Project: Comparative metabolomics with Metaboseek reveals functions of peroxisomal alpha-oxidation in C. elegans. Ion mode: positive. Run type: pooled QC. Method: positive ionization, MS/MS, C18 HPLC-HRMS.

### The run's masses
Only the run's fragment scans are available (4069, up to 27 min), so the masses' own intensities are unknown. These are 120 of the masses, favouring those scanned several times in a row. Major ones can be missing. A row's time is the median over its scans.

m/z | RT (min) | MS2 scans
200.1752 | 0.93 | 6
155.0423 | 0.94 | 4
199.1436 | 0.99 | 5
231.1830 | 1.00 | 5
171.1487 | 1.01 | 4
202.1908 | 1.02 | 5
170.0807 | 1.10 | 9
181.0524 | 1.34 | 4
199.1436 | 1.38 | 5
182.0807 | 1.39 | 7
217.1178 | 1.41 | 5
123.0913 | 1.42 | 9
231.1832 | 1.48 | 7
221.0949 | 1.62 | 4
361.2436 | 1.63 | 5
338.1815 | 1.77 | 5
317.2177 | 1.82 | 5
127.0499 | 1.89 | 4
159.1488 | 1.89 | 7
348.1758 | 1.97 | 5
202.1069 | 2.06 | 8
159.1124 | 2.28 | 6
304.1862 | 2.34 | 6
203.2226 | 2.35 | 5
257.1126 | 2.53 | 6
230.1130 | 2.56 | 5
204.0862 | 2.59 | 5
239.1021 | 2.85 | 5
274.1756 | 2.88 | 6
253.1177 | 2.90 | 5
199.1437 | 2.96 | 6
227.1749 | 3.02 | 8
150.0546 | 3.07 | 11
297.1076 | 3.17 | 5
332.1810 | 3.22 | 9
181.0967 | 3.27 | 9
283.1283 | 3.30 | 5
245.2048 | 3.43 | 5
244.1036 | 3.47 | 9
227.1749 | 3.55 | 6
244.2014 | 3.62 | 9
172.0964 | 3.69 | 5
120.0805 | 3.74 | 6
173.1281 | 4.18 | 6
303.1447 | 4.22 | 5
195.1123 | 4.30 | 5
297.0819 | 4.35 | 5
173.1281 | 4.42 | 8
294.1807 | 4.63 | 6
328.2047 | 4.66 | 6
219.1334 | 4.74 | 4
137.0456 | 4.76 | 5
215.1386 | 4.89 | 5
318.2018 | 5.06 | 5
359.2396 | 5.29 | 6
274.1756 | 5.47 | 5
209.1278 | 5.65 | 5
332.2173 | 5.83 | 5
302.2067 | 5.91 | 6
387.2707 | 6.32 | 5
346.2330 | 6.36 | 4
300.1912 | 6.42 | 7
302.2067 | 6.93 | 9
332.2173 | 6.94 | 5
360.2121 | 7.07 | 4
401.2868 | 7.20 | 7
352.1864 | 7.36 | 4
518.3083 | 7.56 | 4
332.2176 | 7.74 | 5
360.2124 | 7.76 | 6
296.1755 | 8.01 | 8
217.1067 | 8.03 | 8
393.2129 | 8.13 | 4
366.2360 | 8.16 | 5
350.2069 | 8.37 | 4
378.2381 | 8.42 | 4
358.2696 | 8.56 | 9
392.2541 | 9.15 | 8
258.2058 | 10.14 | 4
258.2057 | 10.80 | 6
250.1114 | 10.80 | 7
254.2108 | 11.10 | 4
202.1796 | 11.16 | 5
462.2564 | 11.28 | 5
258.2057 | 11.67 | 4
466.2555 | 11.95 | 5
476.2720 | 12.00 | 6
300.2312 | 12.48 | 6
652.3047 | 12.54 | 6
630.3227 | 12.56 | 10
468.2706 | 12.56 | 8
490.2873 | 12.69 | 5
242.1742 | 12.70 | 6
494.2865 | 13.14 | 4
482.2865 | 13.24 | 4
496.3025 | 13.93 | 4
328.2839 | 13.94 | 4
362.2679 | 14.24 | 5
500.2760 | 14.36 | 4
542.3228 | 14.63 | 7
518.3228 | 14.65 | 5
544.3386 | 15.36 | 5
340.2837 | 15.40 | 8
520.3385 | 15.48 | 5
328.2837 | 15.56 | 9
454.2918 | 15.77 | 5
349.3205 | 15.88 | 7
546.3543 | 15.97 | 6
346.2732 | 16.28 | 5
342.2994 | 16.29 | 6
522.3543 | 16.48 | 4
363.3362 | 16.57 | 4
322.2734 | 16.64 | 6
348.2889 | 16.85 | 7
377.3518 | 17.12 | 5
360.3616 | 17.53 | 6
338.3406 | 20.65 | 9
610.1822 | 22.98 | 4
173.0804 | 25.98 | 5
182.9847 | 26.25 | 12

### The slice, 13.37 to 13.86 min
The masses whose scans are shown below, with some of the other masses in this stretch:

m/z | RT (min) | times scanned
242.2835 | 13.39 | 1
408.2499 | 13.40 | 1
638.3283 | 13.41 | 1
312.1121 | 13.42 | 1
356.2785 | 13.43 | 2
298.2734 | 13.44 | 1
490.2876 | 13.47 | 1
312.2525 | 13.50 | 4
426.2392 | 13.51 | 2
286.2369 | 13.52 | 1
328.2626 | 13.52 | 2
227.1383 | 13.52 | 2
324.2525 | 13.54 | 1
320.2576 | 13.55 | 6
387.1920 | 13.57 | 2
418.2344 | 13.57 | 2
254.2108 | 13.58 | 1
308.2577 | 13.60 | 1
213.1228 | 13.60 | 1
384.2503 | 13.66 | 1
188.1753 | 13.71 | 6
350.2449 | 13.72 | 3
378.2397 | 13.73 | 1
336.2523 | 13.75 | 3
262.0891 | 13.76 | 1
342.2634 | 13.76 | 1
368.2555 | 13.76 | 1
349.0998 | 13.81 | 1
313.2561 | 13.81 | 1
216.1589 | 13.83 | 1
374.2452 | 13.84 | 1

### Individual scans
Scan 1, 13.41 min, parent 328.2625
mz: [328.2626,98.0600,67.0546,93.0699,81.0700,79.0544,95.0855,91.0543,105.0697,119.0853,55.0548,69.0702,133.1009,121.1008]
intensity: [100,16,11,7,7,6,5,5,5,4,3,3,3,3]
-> Tentative composition C22H34NO+.
Peak formulas, by exact mass:
328.2626: C22H34NO+ (precursor)
133.1009: C10H13+
121.1008: C9H13+
119.0853: C9H11+
105.0697: C8H9+
98.0600: C5H8NO+
95.0855: C7H11+
93.0699: C7H9+
91.0543: C7H7+
81.0700: C6H9+
79.0544: C6H7+
69.0702: C5H9+
67.0546: C5H7+
55.0548: C4H7+
Chance of each structure for C22H33NO [M+H]+:
6% CCC=CCC=CCC=CCC=CCC=CCCCC1=NCCO1 (in silico)
94% none of these

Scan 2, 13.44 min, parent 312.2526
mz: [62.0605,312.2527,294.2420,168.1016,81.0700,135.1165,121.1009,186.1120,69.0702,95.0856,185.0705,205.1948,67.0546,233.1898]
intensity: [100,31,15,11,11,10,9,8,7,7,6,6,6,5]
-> A weak lead: NAE 16:2;O, C18H33NO3, [M+H]+.
Peak formulas, by exact mass:
312.2527: C18H34NO3+ (precursor)
294.2420: C18H32NO2+ loss of H2O
233.1898: C16H25O+
205.1948: C15H25+
186.1120: C9H16NO3+
168.1016: C9H14NO2+
135.1165: C10H15+
121.1009: C9H13+
95.0856: C7H11+
81.0700: C6H9+
69.0702: C5H9+
67.0546: C5H7+
62.0605: C2H8NO+

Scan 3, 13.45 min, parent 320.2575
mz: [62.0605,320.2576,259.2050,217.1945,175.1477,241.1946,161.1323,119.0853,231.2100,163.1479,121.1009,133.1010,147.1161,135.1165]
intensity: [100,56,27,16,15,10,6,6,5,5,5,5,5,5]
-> Level 3: NAE 18:4 | C20H33NO2 | [M+H]+. Double-bond position and branching are not determined.
Peak formulas, by exact mass:
320.2576: C20H34NO2+ (precursor)
259.2050: C18H27O+ loss of C2H7NO
241.1946: C18H25+
231.2100: C17H27+ loss of C3H7NO2
217.1945: C16H25+
175.1477: C13H19+
163.1479: C12H19+
161.1323: C12H17+
147.1161: C11H15+
135.1165: C10H15+
133.1010: C10H13+
121.1009: C9H13+
119.0853: C9H11+
62.0605: C2H8NO+

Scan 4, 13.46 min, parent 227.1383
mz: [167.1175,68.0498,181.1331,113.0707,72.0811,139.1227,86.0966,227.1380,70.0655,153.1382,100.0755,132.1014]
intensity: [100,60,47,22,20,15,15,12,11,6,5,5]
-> Ion C11H19N2O3+, likely [M+H]+ of C11H18N2O3; structure open.
Peak formulas, by exact mass:
227.1380: C11H19N2O3+ (precursor)
181.1331: C10H17N2O+ loss of CH2O2
167.1175: C9H15N2O+ loss of C2H4O2
153.1382: C9H17N2+ loss of C2H2O3
139.1227: C8H15N2+ loss of C3H4O3
132.1014: C6H14NO2+ loss of C5H5NO
113.0707: C5H9N2O+
100.0755: C5H10NO+
86.0966: C5H12N+
72.0811: C4H10N+
70.0655: C4H8N+
68.0498: C4H6N+

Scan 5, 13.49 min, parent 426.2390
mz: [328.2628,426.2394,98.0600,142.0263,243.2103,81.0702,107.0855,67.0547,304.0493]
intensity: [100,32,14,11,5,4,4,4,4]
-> Ion C22H37NO5P+, likely [M+H]+ of C22H36NO5P; structure open.
Peak formulas, by exact mass:
426.2394: C22H37NO5P+ (precursor)
328.2628: C22H34NO+ loss of H3PO4
243.2103: C18H27+
142.0263: C2H9NO4P+
107.0855: C8H11+
98.0600: C5H8NO+
81.0702: C6H9+
67.0547: C5H7+

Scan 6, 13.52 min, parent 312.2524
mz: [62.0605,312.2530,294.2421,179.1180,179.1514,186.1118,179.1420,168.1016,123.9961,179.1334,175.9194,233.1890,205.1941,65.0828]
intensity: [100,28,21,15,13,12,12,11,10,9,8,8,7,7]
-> Ion C18H34NO3+, likely [M+H]+ of C18H33NO3; structure open.
Peak formulas, by exact mass:
312.2530: C18H34NO3+ (precursor)
294.2421: C18H32NO2+ loss of H2O
233.1890: C16H25O+
205.1941: C15H25+
186.1118: C9H16NO3+
179.1420: C12H19O+
168.1016: C9H14NO2+
62.0605: C2H8NO+
Chance of each structure for C18H33NO3 [M+H]+:
34% CON(C)C(=O)CC1C(C)(O)CCC2C(C)(C)CCCC21C
5% CC1(C)CCCC2(C)CC(CC(=O)NCCO)C(C)(O)CC12
61% none of these

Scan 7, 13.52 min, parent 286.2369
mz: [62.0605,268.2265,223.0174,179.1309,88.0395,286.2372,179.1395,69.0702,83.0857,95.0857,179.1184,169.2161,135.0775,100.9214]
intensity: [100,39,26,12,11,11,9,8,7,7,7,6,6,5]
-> Ion C16H32NO3+, likely [M+H]+ of C16H31NO3; structure open.
Peak formulas, by exact mass:
286.2372: C16H32NO3+ (precursor)
268.2265: C16H30NO2+ loss of H2O
95.0857: C7H11+
88.0395: C3H6NO2+
83.0857: C6H11+
69.0702: C5H9+
62.0605: C2H8NO+
Chance of each structure for C16H31NO3 [M+H]+:
7% CCCCCCCC(=O)CCCCCC(=O)NCCO (in silico)
5% CCCCC(=O)CCCCCCCCC(=O)NCCO (in silico)
88% none of these

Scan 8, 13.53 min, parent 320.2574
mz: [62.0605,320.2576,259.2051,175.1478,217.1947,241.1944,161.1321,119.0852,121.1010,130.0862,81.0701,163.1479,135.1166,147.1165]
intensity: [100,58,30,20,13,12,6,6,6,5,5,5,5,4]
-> N-acylethanolamine; NAE 18:4; C20H33NO2; [M+H]+.
Peak formulas, by exact mass:
320.2576: C20H34NO2+ (precursor)
259.2051: C18H27O+ loss of C2H7NO
241.1944: C18H25+
217.1947: C16H25+
175.1478: C13H19+
163.1479: C12H19+
161.1321: C12H17+
147.1165: C11H15+
135.1166: C10H15+
130.0862: C6H12NO2+
121.1010: C9H13+
119.0852: C9H11+
81.0701: C6H9+
62.0605: C2H8NO+

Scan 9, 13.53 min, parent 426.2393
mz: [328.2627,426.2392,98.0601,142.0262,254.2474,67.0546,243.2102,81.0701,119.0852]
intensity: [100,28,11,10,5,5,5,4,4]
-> A weak lead: FA 20:5 amide of ethanolamine phosphate, C22H36NO5P, [M+H]+.
Peak formulas, by exact mass:
426.2392: C22H37NO5P+ (precursor)
328.2627: C22H34NO+ loss of H3PO4
254.2474: C16H32NO+
243.2102: C18H27+
142.0262: C2H9NO4P+
119.0852: C9H11+
98.0601: C5H8NO+
81.0701: C6H9+
67.0546: C5H7+

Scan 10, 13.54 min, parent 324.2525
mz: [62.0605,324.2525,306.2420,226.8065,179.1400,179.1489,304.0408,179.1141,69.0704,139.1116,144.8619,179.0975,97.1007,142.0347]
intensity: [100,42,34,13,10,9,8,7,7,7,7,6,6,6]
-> Ion formula C19H34NO3+; adduct and structure open.
Peak formulas, by exact mass:
324.2525: C19H34NO3+ (precursor)
306.2420: C19H32NO2+ loss of H2O
139.1116: C9H15O+
97.1007: C7H13+
69.0704: C5H9+
62.0605: C2H8NO+

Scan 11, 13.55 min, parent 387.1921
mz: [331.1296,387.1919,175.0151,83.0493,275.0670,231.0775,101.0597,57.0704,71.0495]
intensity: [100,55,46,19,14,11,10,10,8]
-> Tentative composition C21H27N2O5+.

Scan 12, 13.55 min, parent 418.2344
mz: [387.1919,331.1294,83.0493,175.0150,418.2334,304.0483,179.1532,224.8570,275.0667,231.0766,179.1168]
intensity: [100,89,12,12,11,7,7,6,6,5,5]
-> Formula candidates: C20H37NO6P+, score 0.56. If right, neutral C20H36NO6P, [M+H]+. If C20H37NO6P+: fragments: 387.1919 C19H32O6P+, 331.1294 C15H24O6P+, 275.0667 C11H16O6P+, 175.0150 C6H8O4P+, 83.0493 C5H7O+. Losses from the precursor: CH5N to 387.1919.

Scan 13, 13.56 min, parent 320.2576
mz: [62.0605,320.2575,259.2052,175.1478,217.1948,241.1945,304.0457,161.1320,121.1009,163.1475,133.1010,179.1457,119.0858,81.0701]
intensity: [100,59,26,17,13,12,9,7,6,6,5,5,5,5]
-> Level 3: NAE 18:4 | C20H33NO2 | [M+H]+. Double-bond position and branching are not determined.
Peak formulas, by exact mass:
320.2575: C20H34NO2+ (precursor)
259.2052: C18H27O+ loss of C2H7NO
241.1945: C18H25+
217.1948: C16H25+
175.1478: C13H19+
163.1475: C12H19+
161.1320: C12H17+
133.1010: C10H13+
121.1009: C9H13+
119.0858: C9H11+
81.0701: C6H9+
62.0605: C2H8NO+

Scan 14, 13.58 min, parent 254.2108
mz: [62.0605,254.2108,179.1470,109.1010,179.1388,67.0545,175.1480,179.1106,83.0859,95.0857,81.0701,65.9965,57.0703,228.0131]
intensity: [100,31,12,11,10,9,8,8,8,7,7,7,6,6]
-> [M+H]+ of NAE 13:2, C15H27NO2 (rule-based lipid annotation). Double-bond position and branching are not determined.
Peak formulas, by exact mass:
254.2108: C15H28NO2+ (precursor)
175.1480: C13H19+
109.1010: C8H13+
95.0857: C7H11+
83.0859: C6H11+
81.0701: C6H9+
67.0545: C5H7+
65.9965: C3NO+
62.0605: C2H8NO+
57.0703: C4H9+

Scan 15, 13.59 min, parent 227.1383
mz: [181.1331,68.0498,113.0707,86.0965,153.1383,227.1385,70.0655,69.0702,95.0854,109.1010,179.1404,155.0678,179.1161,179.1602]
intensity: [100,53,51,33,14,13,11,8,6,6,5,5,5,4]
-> Ion C11H19N2O3+, likely [M+H]+ of C11H18N2O3; structure open. Likely class: Carboxylic acids and derivatives.
Peak formulas, by exact mass:
227.1385: C11H19N2O3+ (precursor)
181.1331: C10H17N2O+ loss of CH2O2
153.1383: C9H17N2+ loss of C2H2O3
113.0707: C5H9N2O+
109.1010: C8H13+
95.0854: C7H11+
86.0965: C5H12N+
70.0655: C4H8N+
69.0702: C5H9+
68.0498: C4H6N+

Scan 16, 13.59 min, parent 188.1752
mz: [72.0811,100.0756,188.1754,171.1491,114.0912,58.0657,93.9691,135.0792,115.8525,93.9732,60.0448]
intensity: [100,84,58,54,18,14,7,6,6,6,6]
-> Likely N8-Acetylspermidine, CC(=O)NCCCCNCCCN or a close isomer (C9H21N3O, [M+H]+). Likely class: Carboximidic acids and derivatives.
Peak formulas, by exact mass:
188.1754: C9H22N3O+ (precursor)
171.1491: C9H19N2O+ loss of NH3
114.0912: C6H12NO+ loss of C3H10N2
100.0756: C5H10NO+ loss of C4H12N2
72.0811: C4H10N+
60.0448: C2H6NO+
58.0657: C3H8N+

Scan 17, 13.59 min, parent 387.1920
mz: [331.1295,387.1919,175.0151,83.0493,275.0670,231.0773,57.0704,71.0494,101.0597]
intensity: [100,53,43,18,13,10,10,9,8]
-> Tentative composition C21H27N2O5+.

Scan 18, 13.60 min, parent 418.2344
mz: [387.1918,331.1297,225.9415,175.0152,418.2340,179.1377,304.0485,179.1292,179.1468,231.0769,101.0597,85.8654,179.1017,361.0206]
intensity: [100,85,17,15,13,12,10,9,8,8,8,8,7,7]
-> Formula candidates: C20H37NO6P+, score 0.53. If right, neutral C20H36NO6P, [M+H]+. If C20H37NO6P+: assigned ions: 387.1918 C19H32O6P+, 331.1297 C15H24O6P+, 231.0769 C10H16O4P+, 175.0152 C6H8O4P+, 101.0597 C5H9O2+. Losses from the precursor: CH5N to 387.1918.

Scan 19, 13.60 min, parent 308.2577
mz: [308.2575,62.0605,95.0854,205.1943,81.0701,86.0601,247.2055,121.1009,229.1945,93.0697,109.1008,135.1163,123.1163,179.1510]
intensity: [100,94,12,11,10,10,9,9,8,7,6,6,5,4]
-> Fragments are those of a N-acylethanolamine. Mass fits NAE 17:3, C19H33NO2, as [M+H]+.
Peak formulas, by exact mass:
308.2575: C19H34NO2+ (precursor)
247.2055: C17H27O+ loss of C2H7NO
229.1945: C17H25+
205.1943: C15H25+
135.1163: C10H15+
123.1163: C9H15+
121.1009: C9H13+
109.1008: C8H13+
95.0854: C7H11+
93.0697: C7H9+
86.0601: C4H8NO+
81.0701: C6H9+
62.0605: C2H8NO+

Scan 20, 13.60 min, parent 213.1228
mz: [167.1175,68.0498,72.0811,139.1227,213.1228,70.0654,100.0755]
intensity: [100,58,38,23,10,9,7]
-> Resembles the [M+H]+ spectrum of Pyroglutamylvaline (CC(C)C(NC(=O)C1CCC(=O)N1)C(=O)O, m/z 229.1183); the precursor differs by -O. So [M+H]+ of C10H16N2O3. Reads as one oxygen fewer (a deoxy form). The formula is firmer than the structure.
Peak formulas, by exact mass:
213.1228: C10H17N2O3+ (precursor)
167.1175: C9H15N2O+ loss of CH2O2
139.1227: C8H15N2+ loss of C2H2O3
100.0755: C5H10NO+
72.0811: C4H10N+
70.0654: C4H8N+
68.0498: C4H6N+

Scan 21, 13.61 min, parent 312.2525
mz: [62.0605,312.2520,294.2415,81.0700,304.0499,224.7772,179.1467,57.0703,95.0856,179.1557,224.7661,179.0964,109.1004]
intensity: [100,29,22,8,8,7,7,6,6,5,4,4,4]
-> Ion C18H34NO3+, likely [M+H]+ of C18H33NO3; structure open. This scan alone may not settle the call.
Peak formulas, by exact mass:
312.2520: C18H34NO3+ (precursor)
294.2415: C18H32NO2+ loss of H2O
109.1004: C8H13+
95.0856: C7H11+
81.0700: C6H9+
62.0605: C2H8NO+
57.0703: C4H9+
Chance of each structure for C18H33NO3 [M+H]+:
27% CON(C)C(=O)CC1C(C)(O)CCC2C(C)(C)CCCC21C
4% CC1(C)CCCC2(C)CC(CC(=O)NCCO)C(C)(O)CC12
69% none of these

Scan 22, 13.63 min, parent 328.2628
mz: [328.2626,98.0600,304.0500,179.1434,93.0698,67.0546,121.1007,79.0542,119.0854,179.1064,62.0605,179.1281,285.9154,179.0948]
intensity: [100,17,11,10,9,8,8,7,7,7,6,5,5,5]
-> Tentative composition C22H34NO+.
Peak formulas, by exact mass:
328.2626: C22H34NO+ (precursor)
179.1434: C12H19O+
121.1007: C9H13+
119.0854: C9H11+
98.0600: C5H8NO+
93.0698: C7H9+
79.0542: C6H7+
67.0546: C5H7+
62.0605: C2H8NO+

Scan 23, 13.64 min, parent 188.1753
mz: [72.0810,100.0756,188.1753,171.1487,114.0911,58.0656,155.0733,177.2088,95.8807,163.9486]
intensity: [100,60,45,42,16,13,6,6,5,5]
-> Likely N8-Acetylspermidine, CC(=O)NCCCCNCCCN or a close isomer (C9H21N3O, [M+H]+). Likely class: Carboximidic acids and derivatives.
Peak formulas, by exact mass:
188.1753: C9H22N3O+ (precursor)
171.1487: C9H19N2O+ loss of NH3
114.0911: C6H12NO+ loss of C3H10N2
100.0756: C5H10NO+ loss of C4H12N2
72.0810: C4H10N+
58.0656: C3H8N+

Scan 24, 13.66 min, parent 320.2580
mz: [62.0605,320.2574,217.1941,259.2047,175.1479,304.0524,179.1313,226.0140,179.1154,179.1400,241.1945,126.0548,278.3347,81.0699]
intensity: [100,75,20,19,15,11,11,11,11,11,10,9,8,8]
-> Fragments are those of a N-acylethanolamine. Mass fits NAE 18:4, C20H33NO2, as [M+H]+.
Peak formulas, by exact mass:
320.2574: C20H34NO2+ (precursor)
259.2047: C18H27O+ loss of C2H7NO
241.1945: C18H25+
217.1941: C16H25+
175.1479: C13H19+
126.0548: C6H8NO2+
81.0699: C6H9+
62.0605: C2H8NO+

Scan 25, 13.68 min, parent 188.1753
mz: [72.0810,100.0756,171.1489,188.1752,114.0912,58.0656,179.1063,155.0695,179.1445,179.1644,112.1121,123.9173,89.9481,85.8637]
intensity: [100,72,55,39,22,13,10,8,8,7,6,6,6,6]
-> [M+H]+ of C9H21N3O; best candidate, uncertain: N1-Acetylspermidine, CC(=O)NCCCNCCCCN. Likely class: Carboximidic acids and derivatives.
Peak formulas, by exact mass:
188.1752: C9H22N3O+ (precursor)
171.1489: C9H19N2O+ loss of NH3
114.0912: C6H12NO+ loss of C3H10N2
112.1121: C7H14N+ loss of C2H8N2O
100.0756: C5H10NO+ loss of C4H12N2
72.0810: C4H10N+
58.0656: C3H8N+
Chance of each structure for C9H21N3O [M+H]+:
51% N1-Acetylspermidine, CC(=O)NCCCNCCCCN
49% none of these

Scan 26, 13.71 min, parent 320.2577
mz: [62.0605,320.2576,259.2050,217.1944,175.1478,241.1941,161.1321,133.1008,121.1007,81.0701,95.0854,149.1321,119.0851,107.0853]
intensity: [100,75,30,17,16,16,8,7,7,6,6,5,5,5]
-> NAE 18:4, C20H33NO2, [M+H]+; N-acylethanolamine by its class-specific fragments. The chain is known only by its carbons and double bonds.
Peak formulas, by exact mass:
320.2576: C20H34NO2+ (precursor)
259.2050: C18H27O+ loss of C2H7NO
241.1941: C18H25+
217.1944: C16H25+
175.1478: C13H19+
161.1321: C12H17+
149.1321: C11H17+
133.1008: C10H13+
121.1007: C9H13+
119.0851: C9H11+
107.0853: C8H11+
95.0854: C7H11+
81.0701: C6H9+
62.0605: C2H8NO+

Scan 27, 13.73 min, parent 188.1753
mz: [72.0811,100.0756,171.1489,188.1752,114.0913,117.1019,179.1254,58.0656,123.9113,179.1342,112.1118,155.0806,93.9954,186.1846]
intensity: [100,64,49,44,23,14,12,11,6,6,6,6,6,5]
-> Likely N8-Acetylspermidine, CC(=O)NCCCCNCCCN or a close isomer (C9H21N3O, [M+H]+). Likely class: Carboximidic acids and derivatives.
Peak formulas, by exact mass:
188.1752: C9H22N3O+ (precursor)
171.1489: C9H19N2O+ loss of NH3
117.1019: C5H13N2O+ loss of C4H9N
114.0913: C6H12NO+ loss of C3H10N2
112.1118: C7H14N+ loss of C2H8N2O
100.0756: C5H10NO+ loss of C4H12N2
72.0811: C4H10N+
58.0656: C3H8N+

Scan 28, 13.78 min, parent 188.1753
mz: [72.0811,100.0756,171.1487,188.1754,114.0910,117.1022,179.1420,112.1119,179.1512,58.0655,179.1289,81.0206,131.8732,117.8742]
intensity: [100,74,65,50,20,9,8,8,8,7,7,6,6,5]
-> [M+H]+ of N1-Acetylspermidine (C9H21N3O); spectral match. CC(=O)NCCCNCCCCN. Class: Organic acids and derivatives > Carboximidic acids and derivatives.
Peak formulas, by exact mass:
188.1754: C9H22N3O+ (precursor)
171.1487: C9H19N2O+ loss of NH3
117.1022: C5H13N2O+ from *NCCCNC(C)=O
114.0910: C6H12NO+ loss of C3H10N2
112.1119: C7H14N+ loss of C2H8N2O
100.0756: C5H10NO+ from *CCCNC(C)=O
72.0811: C4H10N+ from *CCCCN
58.0655: C3H8N+

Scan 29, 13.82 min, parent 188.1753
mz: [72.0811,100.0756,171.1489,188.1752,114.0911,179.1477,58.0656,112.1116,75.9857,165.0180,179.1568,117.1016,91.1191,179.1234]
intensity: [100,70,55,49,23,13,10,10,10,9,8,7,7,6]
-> [M+H]+ of C9H21N3O; best candidate, uncertain: N1-Acetylspermidine, CC(=O)NCCCNCCCCN. Likely class: Carboximidic acids and derivatives.
Peak formulas, by exact mass:
188.1752: C9H22N3O+ (precursor)
171.1489: C9H19N2O+ loss of NH3
117.1016: C5H13N2O+ loss of C4H9N
114.0911: C6H12NO+ loss of C3H10N2
112.1116: C7H14N+ loss of C2H8N2O
100.0756: C5H10NO+ loss of C4H12N2
72.0811: C4H10N+
58.0656: C3H8N+
Chance of each structure for C9H21N3O [M+H]+:
51% N1-Acetylspermidine, CC(=O)NCCCNCCCCN
49% none of these

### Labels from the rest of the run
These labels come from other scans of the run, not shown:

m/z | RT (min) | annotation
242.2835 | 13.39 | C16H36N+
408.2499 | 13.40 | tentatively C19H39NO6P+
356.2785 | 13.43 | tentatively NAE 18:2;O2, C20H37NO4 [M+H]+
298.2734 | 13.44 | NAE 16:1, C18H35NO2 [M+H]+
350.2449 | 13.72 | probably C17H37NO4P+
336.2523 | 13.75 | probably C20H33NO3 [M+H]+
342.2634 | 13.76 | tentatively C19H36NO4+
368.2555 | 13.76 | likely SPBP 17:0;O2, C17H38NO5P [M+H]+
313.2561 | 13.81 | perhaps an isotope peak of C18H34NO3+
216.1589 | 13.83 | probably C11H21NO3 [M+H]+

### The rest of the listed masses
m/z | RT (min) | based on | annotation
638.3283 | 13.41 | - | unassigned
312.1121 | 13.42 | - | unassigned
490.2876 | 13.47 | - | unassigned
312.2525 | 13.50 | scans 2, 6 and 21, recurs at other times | tentatively NAE 16:2;O, C18H33NO3 [M+H]+ (perhaps background, or a peak's tail)
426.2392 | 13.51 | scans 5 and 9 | tentatively FA 20:5 amide of ethanolamine phosphate, C22H36NO5P [M+H]+
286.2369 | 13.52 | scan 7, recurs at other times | probably C16H31NO3 [M+H]+ (perhaps background, or a peak's tail)
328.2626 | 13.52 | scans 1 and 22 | tentatively C22H34NO+
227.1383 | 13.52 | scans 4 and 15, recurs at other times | probably C11H18N2O3 [M+H]+ (perhaps background, or a peak's tail)
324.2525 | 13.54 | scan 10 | C19H34NO3+
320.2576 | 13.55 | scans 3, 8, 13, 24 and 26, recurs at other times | NAE 18:4, C20H33NO2 [M+H]+ (perhaps background, or a peak's tail)
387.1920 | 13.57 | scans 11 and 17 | tentatively C21H27N2O5+
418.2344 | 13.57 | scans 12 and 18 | unassigned
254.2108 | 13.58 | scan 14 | NAE 13:2, C15H27NO2 [M+H]+
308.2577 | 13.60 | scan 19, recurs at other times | NAE 17:3, C19H33NO2 [M+H]+ (perhaps background, or a peak's tail)
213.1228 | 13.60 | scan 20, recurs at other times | probably C10H16N2O3 [M+H]+ (perhaps background, or a peak's tail)
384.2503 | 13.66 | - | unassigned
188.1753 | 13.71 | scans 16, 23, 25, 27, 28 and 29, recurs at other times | likely N8-Acetylspermidine or an isomer, C9H21N3O [M+H]+ (perhaps background, or a peak's tail)
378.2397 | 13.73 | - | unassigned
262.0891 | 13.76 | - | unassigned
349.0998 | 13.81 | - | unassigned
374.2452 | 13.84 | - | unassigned